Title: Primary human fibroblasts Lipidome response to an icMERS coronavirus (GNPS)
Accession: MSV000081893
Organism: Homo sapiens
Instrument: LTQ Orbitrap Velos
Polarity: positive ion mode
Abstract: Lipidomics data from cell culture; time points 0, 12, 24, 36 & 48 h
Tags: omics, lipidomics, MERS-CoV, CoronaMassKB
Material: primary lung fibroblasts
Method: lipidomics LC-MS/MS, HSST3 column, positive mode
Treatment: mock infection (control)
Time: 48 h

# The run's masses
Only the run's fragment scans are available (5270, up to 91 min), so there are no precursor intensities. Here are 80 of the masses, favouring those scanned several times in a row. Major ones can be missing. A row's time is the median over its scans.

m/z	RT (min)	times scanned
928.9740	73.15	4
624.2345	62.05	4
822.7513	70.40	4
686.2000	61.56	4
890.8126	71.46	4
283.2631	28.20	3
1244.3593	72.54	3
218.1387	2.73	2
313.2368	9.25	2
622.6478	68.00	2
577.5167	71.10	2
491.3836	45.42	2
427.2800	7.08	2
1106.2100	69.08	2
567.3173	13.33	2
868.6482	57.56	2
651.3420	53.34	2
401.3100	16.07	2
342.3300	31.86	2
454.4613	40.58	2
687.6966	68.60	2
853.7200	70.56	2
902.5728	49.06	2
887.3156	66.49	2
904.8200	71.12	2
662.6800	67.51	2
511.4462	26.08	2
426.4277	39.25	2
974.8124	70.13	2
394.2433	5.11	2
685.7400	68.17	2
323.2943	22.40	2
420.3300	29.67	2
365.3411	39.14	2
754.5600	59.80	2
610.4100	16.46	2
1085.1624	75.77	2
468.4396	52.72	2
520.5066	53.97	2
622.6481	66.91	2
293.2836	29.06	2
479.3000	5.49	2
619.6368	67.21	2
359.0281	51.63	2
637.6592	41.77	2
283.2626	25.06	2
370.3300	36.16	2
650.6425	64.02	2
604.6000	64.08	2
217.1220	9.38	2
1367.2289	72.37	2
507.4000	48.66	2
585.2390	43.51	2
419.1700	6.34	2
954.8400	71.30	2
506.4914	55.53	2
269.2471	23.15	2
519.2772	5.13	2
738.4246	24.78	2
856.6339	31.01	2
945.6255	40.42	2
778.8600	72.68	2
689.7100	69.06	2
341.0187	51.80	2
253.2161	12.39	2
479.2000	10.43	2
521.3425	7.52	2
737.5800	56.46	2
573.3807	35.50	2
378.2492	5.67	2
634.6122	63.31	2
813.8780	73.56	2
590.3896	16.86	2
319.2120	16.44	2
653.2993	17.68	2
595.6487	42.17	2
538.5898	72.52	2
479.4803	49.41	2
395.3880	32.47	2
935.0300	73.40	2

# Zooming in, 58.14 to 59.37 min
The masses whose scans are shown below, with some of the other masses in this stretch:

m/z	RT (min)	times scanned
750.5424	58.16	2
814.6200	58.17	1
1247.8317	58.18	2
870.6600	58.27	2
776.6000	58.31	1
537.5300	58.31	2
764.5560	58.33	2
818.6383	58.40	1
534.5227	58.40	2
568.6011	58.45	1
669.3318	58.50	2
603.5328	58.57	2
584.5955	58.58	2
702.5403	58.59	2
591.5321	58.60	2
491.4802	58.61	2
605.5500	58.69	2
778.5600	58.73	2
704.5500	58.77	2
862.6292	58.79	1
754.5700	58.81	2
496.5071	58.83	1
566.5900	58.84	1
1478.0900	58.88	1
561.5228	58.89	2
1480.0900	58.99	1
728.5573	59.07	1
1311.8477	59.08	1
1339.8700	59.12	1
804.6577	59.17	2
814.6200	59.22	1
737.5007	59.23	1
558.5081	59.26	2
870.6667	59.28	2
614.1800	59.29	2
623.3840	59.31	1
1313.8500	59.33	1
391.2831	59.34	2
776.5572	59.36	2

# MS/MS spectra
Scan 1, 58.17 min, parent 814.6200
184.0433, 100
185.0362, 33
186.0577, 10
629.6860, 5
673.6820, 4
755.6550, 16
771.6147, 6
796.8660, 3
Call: Best ion formula, uncertain: C46H87NO8P+. What was isolated is the M+2 isotope of that ion. Estimated probability 0.57.

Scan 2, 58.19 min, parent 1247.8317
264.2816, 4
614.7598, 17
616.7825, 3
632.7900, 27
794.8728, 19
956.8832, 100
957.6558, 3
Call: Ion C65H119N2O20+, likely [M+H-H2O]+ of C65H120N2O21; structure open. This scan alone may not settle the call. Estimated probability 0.88.
Chance of each structure for C65H120N2O21 [M+H-H2O]+: GM3 d18:1/24:0, CCCCCCCCCCCCCC=CC(O)C(COC1OC(CO)C(OC2OC(CO)C(O)C(OC3(C(=O)O)CC(O)C(NC(C)=O)C(C(O)C(O)CO)O3)C2O)C(O)C1O)NC(=O)CCCCCCCCCCCCCCCCCCCCCCC: 43% | other: 57%

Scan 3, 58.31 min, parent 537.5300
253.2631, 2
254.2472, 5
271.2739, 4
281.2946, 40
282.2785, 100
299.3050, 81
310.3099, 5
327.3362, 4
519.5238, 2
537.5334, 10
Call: Peaks explained: 310.3099 C20H40NO+, 299.3050 C18H39N2O+, 282.2785 C18H36NO+, 281.2946 C18H37N2+. Ion C34H69N2O2+, likely [M+H]+ of C34H68N2O2; structure open. Estimated probability 0.99. Likely class: Fatty Acyls.

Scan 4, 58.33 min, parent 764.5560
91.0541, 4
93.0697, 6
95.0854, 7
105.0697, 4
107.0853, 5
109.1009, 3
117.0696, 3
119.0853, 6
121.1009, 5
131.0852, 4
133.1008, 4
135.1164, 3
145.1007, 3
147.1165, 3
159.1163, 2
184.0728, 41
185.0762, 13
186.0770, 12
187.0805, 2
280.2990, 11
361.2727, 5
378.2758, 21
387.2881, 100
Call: Assigned product ions: 387.2881 C25H39O3+, 280.2990 C19H38N+, 184.0728 C5H15NO4P+, 119.0853 C9H11+, 95.0854 C7H11+, 93.0697 C7H9+. The ion is C44H79NO7P+. Estimated probability 1.00. Likely class: Glycerophospholipids.

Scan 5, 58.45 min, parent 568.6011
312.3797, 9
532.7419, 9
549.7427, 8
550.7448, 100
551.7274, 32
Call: The ion is C37H78NO2+. This scan alone may not settle the call.

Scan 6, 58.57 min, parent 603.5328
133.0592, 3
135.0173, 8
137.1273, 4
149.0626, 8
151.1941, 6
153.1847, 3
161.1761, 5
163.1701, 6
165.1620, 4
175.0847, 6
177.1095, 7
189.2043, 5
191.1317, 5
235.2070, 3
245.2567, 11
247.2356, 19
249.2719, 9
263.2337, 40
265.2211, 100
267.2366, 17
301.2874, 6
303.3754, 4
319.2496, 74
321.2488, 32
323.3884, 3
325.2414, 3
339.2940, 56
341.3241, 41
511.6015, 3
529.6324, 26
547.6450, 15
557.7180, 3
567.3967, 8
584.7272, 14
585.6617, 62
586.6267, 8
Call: The ion is C39H71O4+. This scan alone may not settle the call.

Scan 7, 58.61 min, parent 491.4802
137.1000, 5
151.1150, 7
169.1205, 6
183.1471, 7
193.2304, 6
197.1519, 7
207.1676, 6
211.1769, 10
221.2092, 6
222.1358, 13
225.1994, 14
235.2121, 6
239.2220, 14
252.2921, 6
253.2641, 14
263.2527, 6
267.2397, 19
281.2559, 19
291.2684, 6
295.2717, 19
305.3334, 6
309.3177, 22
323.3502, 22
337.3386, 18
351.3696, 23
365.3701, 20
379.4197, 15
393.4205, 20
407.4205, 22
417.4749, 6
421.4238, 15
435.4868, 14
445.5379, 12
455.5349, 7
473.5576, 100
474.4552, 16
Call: Best ion formula, uncertain: C33H63O2+. This scan alone may not settle the call. Some main peaks are unassigned, so the spectrum may be mixed.

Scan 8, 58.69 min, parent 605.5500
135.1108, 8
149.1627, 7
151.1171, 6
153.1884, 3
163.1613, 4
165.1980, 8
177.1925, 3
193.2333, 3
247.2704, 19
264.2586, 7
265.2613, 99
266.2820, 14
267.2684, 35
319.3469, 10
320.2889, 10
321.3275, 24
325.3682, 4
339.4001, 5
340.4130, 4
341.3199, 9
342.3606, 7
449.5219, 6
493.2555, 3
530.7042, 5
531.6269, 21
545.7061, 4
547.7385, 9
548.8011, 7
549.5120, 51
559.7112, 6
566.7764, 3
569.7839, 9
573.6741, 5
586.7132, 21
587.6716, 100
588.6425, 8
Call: The ion is C39H73O4+. This scan alone may not settle the call.

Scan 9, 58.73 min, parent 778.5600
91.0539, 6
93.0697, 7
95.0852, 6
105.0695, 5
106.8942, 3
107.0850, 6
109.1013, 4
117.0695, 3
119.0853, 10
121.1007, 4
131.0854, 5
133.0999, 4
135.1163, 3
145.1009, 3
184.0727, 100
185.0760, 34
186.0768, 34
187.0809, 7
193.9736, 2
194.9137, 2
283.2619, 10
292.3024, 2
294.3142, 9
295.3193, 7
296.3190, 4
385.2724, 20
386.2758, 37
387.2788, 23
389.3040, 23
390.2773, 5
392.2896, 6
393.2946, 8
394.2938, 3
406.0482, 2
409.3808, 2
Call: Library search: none. No formula scored well. Low-mass fragments fit 119.0853 C9H11+, 107.0850 C8H11+, 95.0852 C7H11+, 93.0697 C7H9+, 91.0539 C7H7+.

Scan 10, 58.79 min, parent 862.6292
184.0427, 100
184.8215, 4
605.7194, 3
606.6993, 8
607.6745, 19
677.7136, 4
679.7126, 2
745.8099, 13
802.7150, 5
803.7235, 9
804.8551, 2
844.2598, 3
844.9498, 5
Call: Best ion formula, uncertain: C50H89NO8P+. Estimated probability 0.51.

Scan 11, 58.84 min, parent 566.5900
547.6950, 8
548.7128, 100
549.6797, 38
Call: Best ion formula, uncertain: C37H76NO2+. This scan alone may not settle the call.

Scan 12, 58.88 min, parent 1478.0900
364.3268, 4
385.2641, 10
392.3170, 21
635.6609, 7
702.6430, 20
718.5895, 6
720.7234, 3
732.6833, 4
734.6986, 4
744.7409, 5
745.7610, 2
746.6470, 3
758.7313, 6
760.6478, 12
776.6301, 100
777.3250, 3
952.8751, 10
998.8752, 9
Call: Best ion formula, uncertain: C82H156N2NaO14P2+. Another ion of the same compound would help confirm this. Some main peaks are unassigned, so the spectrum may be mixed.

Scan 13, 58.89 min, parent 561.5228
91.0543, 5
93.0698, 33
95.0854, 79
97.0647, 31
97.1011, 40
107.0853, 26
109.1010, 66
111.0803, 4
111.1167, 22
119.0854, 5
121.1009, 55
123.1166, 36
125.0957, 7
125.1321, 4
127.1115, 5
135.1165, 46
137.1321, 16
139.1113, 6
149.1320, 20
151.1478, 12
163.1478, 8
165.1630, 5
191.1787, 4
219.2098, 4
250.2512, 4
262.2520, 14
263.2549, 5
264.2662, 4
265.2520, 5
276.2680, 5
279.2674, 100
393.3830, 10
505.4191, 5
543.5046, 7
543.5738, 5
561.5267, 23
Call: Peaks explained: 279.2674 C19H35O+, 95.0854 C7H11+. Ion C37H69O3+, likely [M+H]+ of C37H68O3; structure open. Estimated probability 0.81.

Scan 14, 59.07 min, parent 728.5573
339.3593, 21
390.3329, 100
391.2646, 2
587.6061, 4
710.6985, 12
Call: Best ion formula, uncertain: C41H79NO7P+. This scan alone may not settle the call.

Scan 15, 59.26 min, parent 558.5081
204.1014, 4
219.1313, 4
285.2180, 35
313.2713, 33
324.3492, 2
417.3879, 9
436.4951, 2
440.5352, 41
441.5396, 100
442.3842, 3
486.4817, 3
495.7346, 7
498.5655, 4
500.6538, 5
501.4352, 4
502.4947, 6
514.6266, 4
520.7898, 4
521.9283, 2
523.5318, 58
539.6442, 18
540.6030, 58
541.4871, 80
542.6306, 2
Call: Best ion formula, uncertain: C33H68NO5+.

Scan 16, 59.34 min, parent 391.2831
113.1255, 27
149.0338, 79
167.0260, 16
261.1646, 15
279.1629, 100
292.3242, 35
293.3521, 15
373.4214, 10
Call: Ion C24H39O4+, likely [M+H]+ of C24H38O4; structure open.

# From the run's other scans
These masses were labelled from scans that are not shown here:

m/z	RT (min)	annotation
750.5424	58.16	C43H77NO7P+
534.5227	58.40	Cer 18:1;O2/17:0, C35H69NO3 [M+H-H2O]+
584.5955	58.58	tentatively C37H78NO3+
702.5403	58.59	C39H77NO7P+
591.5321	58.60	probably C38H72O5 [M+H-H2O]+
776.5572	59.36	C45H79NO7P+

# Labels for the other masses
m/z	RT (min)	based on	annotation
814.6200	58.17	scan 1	perhaps an isotope peak of C46H87NO8P+
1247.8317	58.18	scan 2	probably C65H120N2O21 [M+H-H2O]+
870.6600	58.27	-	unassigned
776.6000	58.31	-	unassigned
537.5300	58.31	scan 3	probably C34H68N2O2 [M+H]+
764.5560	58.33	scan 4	C44H79NO7P+
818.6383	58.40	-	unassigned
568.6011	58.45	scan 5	probably C37H78NO2+
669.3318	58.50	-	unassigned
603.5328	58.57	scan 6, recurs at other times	probably C39H71O4+ (perhaps background, or a peak's tail)
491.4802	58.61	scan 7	tentatively C33H63O2+ (the spectrum may be mixed)
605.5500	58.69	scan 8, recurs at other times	probably C39H73O4+ (perhaps background, or a peak's tail)
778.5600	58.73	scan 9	unassigned
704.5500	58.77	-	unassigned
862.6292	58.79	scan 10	tentatively C50H89NO8P+
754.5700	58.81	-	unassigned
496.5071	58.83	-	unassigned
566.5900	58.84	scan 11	tentatively C37H76NO2+
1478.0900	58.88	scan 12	tentatively C82H156N2NaO14P2+ (the spectrum may be mixed)
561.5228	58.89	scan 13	probably C37H68O3 [M+H]+
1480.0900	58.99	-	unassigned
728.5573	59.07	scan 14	tentatively C41H79NO7P+
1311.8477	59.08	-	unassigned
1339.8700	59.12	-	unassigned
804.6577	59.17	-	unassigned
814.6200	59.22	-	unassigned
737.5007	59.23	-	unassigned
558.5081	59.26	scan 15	tentatively C33H68NO5+
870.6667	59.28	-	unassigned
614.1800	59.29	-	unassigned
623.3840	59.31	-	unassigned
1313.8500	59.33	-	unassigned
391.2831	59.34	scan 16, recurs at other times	probably C24H38O4 [M+H]+ (perhaps background, or a peak's tail)